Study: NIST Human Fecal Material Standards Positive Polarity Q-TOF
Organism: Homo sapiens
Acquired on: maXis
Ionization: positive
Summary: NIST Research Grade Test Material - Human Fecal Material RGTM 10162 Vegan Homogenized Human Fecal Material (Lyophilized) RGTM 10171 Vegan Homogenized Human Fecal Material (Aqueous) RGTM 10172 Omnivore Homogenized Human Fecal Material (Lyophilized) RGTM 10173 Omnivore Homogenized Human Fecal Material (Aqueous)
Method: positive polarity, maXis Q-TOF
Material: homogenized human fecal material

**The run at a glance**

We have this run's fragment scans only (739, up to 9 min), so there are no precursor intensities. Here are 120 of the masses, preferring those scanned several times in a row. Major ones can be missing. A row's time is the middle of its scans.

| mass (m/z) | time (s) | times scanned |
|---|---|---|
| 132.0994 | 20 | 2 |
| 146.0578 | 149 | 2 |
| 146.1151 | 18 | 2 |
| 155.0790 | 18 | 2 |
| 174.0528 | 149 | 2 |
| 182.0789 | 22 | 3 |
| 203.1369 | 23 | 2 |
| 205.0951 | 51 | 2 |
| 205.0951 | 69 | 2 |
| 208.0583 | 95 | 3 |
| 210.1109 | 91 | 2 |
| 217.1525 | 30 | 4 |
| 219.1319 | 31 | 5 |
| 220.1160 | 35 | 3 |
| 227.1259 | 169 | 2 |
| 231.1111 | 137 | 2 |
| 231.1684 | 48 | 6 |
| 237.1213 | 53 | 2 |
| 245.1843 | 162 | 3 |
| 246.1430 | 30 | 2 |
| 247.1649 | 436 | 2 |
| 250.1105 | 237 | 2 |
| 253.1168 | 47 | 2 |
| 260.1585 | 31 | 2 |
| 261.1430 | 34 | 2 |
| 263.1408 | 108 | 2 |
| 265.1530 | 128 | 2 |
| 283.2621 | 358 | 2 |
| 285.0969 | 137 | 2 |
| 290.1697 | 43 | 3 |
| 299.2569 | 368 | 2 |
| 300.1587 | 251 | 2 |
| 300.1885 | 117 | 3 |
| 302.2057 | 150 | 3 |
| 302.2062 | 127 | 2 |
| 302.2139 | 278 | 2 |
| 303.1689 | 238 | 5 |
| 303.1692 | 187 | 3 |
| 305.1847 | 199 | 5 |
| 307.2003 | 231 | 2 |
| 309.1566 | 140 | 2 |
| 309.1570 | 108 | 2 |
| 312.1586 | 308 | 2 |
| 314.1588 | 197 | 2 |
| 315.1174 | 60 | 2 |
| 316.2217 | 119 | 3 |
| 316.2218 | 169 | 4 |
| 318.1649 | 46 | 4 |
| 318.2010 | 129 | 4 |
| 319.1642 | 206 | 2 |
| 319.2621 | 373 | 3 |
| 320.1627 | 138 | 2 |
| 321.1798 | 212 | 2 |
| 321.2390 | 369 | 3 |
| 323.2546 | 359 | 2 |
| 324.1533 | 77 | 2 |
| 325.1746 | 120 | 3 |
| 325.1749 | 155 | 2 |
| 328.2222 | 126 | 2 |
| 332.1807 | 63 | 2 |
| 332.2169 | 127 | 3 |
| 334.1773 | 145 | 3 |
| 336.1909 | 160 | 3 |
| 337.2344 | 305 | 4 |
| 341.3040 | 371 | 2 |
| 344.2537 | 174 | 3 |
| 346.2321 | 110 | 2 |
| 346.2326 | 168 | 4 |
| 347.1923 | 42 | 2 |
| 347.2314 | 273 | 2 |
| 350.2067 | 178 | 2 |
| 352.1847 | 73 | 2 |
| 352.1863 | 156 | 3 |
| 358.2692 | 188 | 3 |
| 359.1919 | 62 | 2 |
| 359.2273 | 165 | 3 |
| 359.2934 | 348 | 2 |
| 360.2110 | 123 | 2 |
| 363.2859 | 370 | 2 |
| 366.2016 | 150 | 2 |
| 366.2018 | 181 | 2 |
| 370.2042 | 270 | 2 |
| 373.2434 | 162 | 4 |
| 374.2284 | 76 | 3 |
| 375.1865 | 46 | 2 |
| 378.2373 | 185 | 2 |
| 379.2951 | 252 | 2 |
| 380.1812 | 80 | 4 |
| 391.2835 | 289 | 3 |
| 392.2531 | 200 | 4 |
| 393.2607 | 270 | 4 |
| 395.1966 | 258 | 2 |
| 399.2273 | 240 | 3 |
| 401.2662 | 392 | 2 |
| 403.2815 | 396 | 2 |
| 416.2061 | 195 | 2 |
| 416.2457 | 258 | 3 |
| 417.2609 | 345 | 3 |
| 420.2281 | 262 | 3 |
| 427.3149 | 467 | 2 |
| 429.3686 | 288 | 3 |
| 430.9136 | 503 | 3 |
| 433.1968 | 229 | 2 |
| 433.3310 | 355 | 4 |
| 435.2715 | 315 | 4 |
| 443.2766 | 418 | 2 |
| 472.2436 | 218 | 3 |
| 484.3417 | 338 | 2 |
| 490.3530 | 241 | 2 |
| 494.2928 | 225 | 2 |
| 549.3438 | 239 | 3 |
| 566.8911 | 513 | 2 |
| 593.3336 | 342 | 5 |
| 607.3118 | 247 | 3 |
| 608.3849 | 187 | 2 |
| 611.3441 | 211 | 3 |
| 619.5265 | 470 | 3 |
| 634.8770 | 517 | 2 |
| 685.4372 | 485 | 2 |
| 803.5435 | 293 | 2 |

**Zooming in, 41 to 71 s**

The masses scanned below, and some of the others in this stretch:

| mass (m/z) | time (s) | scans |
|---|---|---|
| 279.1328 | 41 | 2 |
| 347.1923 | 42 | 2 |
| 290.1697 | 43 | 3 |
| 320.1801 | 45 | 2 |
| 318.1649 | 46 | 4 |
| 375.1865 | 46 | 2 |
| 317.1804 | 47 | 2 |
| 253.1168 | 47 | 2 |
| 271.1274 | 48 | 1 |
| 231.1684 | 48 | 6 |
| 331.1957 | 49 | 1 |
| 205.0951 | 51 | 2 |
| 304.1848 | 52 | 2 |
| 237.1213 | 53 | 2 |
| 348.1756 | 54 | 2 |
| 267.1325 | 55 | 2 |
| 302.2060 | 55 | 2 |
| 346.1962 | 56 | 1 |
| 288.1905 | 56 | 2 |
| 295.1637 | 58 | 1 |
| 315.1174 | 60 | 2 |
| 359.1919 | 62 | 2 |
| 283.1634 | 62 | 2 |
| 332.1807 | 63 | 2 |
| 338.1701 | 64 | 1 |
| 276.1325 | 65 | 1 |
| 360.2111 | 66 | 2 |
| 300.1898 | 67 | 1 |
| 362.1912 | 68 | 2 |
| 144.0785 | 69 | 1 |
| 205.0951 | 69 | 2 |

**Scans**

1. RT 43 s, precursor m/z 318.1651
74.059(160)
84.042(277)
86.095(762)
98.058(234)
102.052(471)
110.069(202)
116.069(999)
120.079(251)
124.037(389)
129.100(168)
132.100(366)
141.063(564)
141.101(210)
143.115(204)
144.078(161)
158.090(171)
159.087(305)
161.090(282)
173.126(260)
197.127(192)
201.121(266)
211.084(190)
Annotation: Ion formula probably C13H24N3O6+. (p = 0.55).
Candidates for C13H23N3O6 [M+H]+, with the chance of each: Gly-Glu-Leu, CC(C)CC(NC(=O)C(CCC(=O)O)NC(=O)CN)C(=O)O (7%); Leu-Glu-Gly, CC(C)CC(N)C(=O)NC(CCC(=O)O)C(=O)NCC(=O)O (3%); other (90%)

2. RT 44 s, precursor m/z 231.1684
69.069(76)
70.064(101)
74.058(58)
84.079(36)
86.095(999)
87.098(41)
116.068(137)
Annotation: [M+H]+ of C11H22N2O3; a weak lead is H-Ile-Val-OH, CCC(C)C(N)C(=O)NC(C(=O)O)C(C)C or something close to it. (p = 0.58).
Candidates for C11H22N2O3 [M+H]+, with the chance of each: H-Ile-Val-OH, CCC(C)C(N)C(=O)NC(C(=O)O)C(C)C (11%); Leucylvaline, CC(C)CC(N)C(=O)NC(C(=O)O)C(C)C (9%); other (80%)

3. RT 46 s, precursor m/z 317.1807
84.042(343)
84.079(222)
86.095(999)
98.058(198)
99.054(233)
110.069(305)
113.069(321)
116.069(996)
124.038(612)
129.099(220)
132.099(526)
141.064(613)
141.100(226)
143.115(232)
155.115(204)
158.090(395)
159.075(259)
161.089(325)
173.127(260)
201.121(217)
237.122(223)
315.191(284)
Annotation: C13H25N4O5+; most likely C13H24N4O5 as [M+H]+. No structure assigned. (p = 0.86)

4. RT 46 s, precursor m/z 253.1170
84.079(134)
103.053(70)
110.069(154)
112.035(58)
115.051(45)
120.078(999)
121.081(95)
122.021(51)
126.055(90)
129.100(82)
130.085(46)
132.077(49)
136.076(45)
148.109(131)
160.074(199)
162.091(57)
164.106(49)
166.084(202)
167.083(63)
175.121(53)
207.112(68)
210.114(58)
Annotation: [M+H]+ of C12H16N2O4; a weak lead is Ser-phe, NC(CO)C(=O)NC(Cc1ccccc1)C(=O)O or something close to it. (p = 0.56). Likely class: Carboxylic acids and derivatives.
Candidates for C12H16N2O4 [M+H]+, with the chance of each: Ser-phe, NC(CO)C(=O)NC(Cc1ccccc1)C(=O)O (18%); other (82%)

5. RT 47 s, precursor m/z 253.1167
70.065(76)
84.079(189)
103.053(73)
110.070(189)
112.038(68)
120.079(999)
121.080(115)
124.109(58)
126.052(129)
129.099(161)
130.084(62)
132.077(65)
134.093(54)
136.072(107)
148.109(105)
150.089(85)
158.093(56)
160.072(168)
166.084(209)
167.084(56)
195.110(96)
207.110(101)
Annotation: [M+H]+ of C12H16N2O4; a weak lead is Ser-phe, NC(CO)C(=O)NC(Cc1ccccc1)C(=O)O or something close to it. (p = 0.56). Likely class: Carboxylic acids and derivatives.
Candidates for C12H16N2O4 [M+H]+, with the chance of each: Ser-phe, NC(CO)C(=O)NC(Cc1ccccc1)C(=O)O (9%); H-Phe-Ser-OH, NC(Cc1ccccc1)C(=O)NC(CO)C(=O)O (3%); other (88%)

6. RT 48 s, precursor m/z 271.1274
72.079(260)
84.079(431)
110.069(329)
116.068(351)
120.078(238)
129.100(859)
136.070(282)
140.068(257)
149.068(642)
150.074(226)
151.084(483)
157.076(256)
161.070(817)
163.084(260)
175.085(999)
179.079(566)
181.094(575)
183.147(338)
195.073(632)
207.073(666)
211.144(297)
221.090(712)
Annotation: Ion formula probably C12H19N2O5+. (p = 0.53)

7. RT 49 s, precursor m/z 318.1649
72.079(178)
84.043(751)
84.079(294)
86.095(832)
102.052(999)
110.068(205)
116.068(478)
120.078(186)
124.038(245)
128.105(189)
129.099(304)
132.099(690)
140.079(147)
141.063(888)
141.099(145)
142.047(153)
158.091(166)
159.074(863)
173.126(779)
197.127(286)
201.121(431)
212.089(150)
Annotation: C13H24N3O6+; most likely C13H23N3O6 as [M+H]+. No structure assigned. (p = 0.96). Likely class: Carboxylic acids and derivatives.
Candidates for C13H23N3O6 [M+H]+, with the chance of each: Gly-Glu-Leu, CC(C)CC(NC(=O)C(CCC(=O)O)NC(=O)CN)C(=O)O (11%); Gly-Glu-Ile, CCC(C)C(NC(=O)C(CCC(=O)O)NC(=O)CN)C(=O)O (8%); other (81%)

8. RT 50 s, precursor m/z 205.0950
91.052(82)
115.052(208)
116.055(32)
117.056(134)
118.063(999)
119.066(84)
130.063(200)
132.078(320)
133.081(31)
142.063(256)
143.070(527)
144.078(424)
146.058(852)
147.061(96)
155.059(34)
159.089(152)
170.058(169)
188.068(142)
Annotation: [M+H]+ of C11H12N2O2, probably Tryptophan, NC(Cc1c[nH]c2ccccc12)C(=O)O. (p = 0.72). Likely class: Indoles and derivatives.
Candidates for C11H12N2O2 [M+H]+, with the chance of each: Tryptophan, NC(Cc1c[nH]c2ccccc12)C(=O)O (72%); other (28%)

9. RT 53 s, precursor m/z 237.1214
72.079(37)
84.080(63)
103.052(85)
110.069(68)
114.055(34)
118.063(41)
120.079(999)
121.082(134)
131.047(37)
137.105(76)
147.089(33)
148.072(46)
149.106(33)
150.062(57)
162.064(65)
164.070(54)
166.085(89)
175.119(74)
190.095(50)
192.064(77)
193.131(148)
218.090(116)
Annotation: C12H17N2O3+; most likely C12H16N2O3 as [M+H]+. No structure assigned. (p = 0.80). Likely class: Carboxylic acids and derivatives.
Candidates for C12H16N2O3 [M+H]+, with the chance of each: beta-Ala-Phe, NCCC(=O)NC(Cc1ccccc1)C(=O)O (21%); Ala-phe, CC(N)C(=O)NC(Cc1ccccc1)C(=O)O (7%); 2-(ethylcarbamoylamino)-3-phenylpropanoic acid, CCNC(=O)NC(Cc1ccccc1)C(=O)O (4%); other (68%)

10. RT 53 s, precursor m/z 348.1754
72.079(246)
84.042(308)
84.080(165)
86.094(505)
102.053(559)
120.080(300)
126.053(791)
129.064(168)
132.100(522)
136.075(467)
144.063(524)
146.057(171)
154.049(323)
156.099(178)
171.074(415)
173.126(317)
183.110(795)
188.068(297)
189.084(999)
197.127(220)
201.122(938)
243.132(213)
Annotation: C14H26N3O7+; most likely C14H25N3O7 as [M+H]+. No structure assigned. (p = 0.93).
Candidates for C14H25N3O7 [M+H]+, with the chance of each: Ser-Glu-Ile, CCC(C)C(NC(=O)C(CCC(=O)O)NC(=O)C(N)CO)C(=O)O (15%); Ser-Glu-Leu, CC(C)CC(NC(=O)C(CCC(=O)O)NC(=O)C(N)CO)C(=O)O (7%); other (78%)

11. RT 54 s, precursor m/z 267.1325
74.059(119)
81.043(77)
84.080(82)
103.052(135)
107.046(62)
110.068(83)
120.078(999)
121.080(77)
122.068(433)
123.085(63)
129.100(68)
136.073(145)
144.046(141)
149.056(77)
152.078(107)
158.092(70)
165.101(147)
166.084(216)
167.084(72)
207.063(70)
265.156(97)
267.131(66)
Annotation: C13H19N2O4+; most likely C13H18N2O4 as [M+H]+. No structure assigned. (p = 0.82). Likely class: Carboxylic acids and derivatives.
Candidates for C13H18N2O4 [M+H]+, with the chance of each: H-Thr-Phe-OH, CC(O)C(N)C(=O)NC(Cc1ccccc1)C(=O)O (20%); other (80%)

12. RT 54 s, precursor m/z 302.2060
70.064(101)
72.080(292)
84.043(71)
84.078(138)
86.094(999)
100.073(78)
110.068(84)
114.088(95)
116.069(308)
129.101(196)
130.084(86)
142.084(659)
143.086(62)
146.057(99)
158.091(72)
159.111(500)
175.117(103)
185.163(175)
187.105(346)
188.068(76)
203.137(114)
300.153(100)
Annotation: Ion formula probably C14H28N3O4+. (p = 0.84).
Candidates for C14H27N3O4 [M+H]+, with the chance of each: Leu-Val-Ala, CC(C)CC(N)C(=O)NC(C(=O)NC(C)C(=O)O)C(C)C (14%); Ile-Gly-Ile, CCC(C)C(N)C(=O)NCC(=O)NC(C(=O)O)C(C)CC (10%); Val-Ile-Ala, CCC(C)C(NC(=O)C(N)C(C)C)C(=O)NC(C)C(=O)O (9%); Ala-Val-Ile, CCC(C)C(NC(=O)C(NC(=O)C(C)N)C(C)C)C(=O)O (5%); other (62%)

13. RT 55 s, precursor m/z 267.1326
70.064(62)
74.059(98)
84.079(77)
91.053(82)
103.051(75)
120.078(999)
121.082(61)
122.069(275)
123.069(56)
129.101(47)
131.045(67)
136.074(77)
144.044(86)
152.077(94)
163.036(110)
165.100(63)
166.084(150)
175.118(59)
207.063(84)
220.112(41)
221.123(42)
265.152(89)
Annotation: [M+H]+ of C13H18N2O4; a weak lead is H-Thr-Phe-OH, CC(O)C(N)C(=O)NC(Cc1ccccc1)C(=O)O or something close to it. (p = 0.56).
Candidates for C13H18N2O4 [M+H]+, with the chance of each: H-Thr-Phe-OH, CC(O)C(N)C(=O)NC(Cc1ccccc1)C(=O)O (23%); other (77%)

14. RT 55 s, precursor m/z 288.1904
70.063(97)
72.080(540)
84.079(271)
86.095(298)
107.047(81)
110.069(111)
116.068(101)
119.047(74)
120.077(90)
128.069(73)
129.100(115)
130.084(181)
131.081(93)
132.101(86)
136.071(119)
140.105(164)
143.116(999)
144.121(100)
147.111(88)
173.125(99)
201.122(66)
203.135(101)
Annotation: Ion formula probably C13H26N3O4+. (p = 0.53).
Candidates for C13H25N3O4 [M+H]+, with the chance of each: Gly-Ile-Val, CCC(C)C(NC(=O)CN)C(=O)NC(C(=O)O)C(C)C (15%); Leu-Gly-Val, CC(C)CC(N)C(=O)NCC(=O)NC(C(=O)O)C(C)C (7%); Gly-Leu-Val, CC(C)CC(NC(=O)CN)C(=O)NC(C(=O)O)C(C)C (5%); other (73%)

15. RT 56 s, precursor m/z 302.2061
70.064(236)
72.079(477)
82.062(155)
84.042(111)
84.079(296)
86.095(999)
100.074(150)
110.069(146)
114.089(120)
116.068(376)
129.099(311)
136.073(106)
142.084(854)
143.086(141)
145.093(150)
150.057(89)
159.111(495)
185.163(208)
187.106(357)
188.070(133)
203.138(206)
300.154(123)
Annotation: Ion formula probably C14H28N3O4+. (p = 0.55).
Candidates for C14H27N3O4 [M+H]+, with the chance of each: Leu-Val-Ala, CC(C)CC(N)C(=O)NC(C(=O)NC(C)C(=O)O)C(C)C (14%); Val-Leu-Ala, CC(C)CC(NC(=O)C(N)C(C)C)C(=O)NC(C)C(=O)O (6%); Val-Ile-Ala, CCC(C)C(NC(=O)C(N)C(C)C)C(=O)NC(C)C(=O)O (6%); Val-Ala-Ile, CCC(C)C(NC(=O)C(C)NC(=O)C(N)C(C)C)C(=O)O (4%); Ile-Val-Ala, CCC(C)C(N)C(=O)NC(C(=O)NC(C)C(=O)O)C(C)C (3%); other (67%)

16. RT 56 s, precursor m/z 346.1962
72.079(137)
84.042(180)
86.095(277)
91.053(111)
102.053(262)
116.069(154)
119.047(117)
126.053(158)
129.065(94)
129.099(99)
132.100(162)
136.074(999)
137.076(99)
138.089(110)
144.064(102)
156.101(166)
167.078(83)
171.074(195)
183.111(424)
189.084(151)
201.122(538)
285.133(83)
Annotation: [M+H]+ of C15H27N3O6; a weak lead is Glu-Val-Val, CC(C)C(NC(=O)C(NC(=O)C(N)CCC(=O)O)C(C)C)C(=O)O or something close to it. (p = 0.50).
Candidates for C15H27N3O6 [M+H]+, with the chance of each: Glu-Val-Val, CC(C)C(NC(=O)C(NC(=O)C(N)CCC(=O)O)C(C)C)C(=O)O (41%); Val-Glu-Val, CC(C)C(N)C(=O)NC(CCC(=O)O)C(=O)NC(C(=O)O)C(C)C (5%); other (54%)

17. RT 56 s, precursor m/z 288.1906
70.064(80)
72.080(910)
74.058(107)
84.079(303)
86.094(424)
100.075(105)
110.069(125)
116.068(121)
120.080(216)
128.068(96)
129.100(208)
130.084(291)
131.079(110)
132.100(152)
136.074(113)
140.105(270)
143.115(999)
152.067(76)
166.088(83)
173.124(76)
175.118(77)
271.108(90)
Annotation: Ion formula probably C13H26N3O4+. (p = 0.57).
Candidates for C13H25N3O4 [M+H]+, with the chance of each: Gly-Ile-Val, CCC(C)C(NC(=O)CN)C(=O)NC(C(=O)O)C(C)C (15%); Gly-Leu-Val, CC(C)CC(NC(=O)CN)C(=O)NC(C(=O)O)C(C)C (8%); Leu-Gly-Val, CC(C)CC(N)C(=O)NCC(=O)NC(C(=O)O)C(C)C (5%); Gly-Val-Ile, CCC(C)C(NC(=O)C(NC(=O)CN)C(C)C)C(=O)O (3%); other (69%)

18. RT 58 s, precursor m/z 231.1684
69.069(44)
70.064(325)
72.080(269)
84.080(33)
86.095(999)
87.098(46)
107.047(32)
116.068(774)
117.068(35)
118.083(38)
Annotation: [M+H]+ of C11H22N2O3; a weak lead is H-Ile-Val-OH, CCC(C)C(N)C(=O)NC(C(=O)O)C(C)C or something close to it. (p = 0.59). Likely class: Carboxylic acids and derivatives.
Candidates for C11H22N2O3 [M+H]+, with the chance of each: H-Ile-Val-OH, CCC(C)C(N)C(=O)NC(C(=O)O)C(C)C (11%); Leucylvaline, CC(C)CC(N)C(=O)NC(C(=O)O)C(C)C (9%); other (80%)

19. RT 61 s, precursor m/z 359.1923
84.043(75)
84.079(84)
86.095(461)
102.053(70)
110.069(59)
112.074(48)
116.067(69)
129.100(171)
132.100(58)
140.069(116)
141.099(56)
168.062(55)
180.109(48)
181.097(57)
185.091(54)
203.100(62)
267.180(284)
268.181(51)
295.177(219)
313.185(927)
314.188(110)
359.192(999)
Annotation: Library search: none. Formula: undetermined. Losses from the precursor: CH2O2 to 313.185. Small ions: 102.053 C4H8NO2+, 86.095 C5H12N+, 84.079 C5H10N+, 84.043 C4H6NO+. Often a marker: 86.095 (leucine or isoleucine immonium); isomers are possible.

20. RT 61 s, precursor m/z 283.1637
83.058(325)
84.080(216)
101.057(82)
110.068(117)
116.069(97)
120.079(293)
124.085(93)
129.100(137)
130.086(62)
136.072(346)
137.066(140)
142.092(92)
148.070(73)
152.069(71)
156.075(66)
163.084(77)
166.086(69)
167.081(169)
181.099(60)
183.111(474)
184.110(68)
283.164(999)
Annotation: Ion formula probably C14H23N2O4+. This scan alone may not settle the call. (p = 0.69)

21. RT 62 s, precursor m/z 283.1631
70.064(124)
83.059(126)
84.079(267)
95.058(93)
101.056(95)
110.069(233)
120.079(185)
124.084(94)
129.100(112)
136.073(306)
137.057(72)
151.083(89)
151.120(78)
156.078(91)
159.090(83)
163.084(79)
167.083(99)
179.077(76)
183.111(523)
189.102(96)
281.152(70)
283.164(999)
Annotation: Ion formula probably C14H23N2O4+. This scan alone may not settle the call. (p = 0.64)

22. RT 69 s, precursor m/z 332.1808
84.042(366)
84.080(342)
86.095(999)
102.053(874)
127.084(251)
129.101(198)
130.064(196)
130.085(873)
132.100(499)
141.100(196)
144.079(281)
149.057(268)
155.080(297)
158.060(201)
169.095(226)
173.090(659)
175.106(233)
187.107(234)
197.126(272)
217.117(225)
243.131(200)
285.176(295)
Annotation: C14H26N3O6+; most likely C14H25N3O6 as [M+H]+. No structure assigned. (p = 0.96).
Candidates for C14H25N3O6 [M+H]+, with the chance of each: Glu-Ala-Ile, CCC(C)C(NC(=O)C(C)NC(=O)C(N)CCC(=O)O)C(=O)O (8%); Glu-Ala-Leu, CC(C)CC(NC(=O)C(C)NC(=O)C(N)CCC(=O)O)C(=O)O (3%); other (89%)

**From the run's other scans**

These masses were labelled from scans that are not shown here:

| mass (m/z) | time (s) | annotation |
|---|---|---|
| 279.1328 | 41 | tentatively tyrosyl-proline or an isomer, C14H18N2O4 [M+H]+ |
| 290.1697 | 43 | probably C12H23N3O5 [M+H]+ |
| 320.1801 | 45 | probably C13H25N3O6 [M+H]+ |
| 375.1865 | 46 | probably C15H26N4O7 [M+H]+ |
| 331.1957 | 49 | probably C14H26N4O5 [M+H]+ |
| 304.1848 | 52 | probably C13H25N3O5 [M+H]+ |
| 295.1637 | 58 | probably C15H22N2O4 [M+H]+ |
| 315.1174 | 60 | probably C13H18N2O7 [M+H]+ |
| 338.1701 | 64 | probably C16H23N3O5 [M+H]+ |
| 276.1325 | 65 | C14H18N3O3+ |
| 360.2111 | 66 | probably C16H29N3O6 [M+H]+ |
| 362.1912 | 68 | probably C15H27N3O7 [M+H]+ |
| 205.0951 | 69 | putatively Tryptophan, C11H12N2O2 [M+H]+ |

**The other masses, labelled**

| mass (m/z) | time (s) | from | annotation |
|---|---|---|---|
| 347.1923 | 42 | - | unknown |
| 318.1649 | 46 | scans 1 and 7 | probably C13H23N3O6 [M+H]+ |
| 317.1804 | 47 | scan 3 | probably C13H24N4O5 [M+H]+ |
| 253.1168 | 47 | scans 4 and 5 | tentatively Ser-phe or an isomer, C12H16N2O4 [M+H]+ |
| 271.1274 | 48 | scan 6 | tentatively C12H19N2O5+ |
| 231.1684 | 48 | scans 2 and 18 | tentatively H-Ile-Val-OH or an isomer, C11H22N2O3 [M+H]+ |
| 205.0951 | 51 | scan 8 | likely Tryptophan, C11H12N2O2 [M+H]+ |
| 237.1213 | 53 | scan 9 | probably C12H16N2O3 [M+H]+ |
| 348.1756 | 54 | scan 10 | probably C14H25N3O7 [M+H]+ |
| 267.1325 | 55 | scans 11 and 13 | tentatively H-Thr-Phe-OH or an isomer, C13H18N2O4 [M+H]+ |
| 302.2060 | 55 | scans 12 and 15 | tentatively C14H28N3O4+ |
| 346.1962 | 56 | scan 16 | tentatively Glu-Val-Val or an isomer, C15H27N3O6 [M+H]+ |
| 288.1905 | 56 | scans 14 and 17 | tentatively C13H26N3O4+ |
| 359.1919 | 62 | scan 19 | unknown |
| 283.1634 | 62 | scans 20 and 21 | tentatively C14H23N2O4+ |
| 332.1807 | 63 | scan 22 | probably C14H25N3O6 [M+H]+ |
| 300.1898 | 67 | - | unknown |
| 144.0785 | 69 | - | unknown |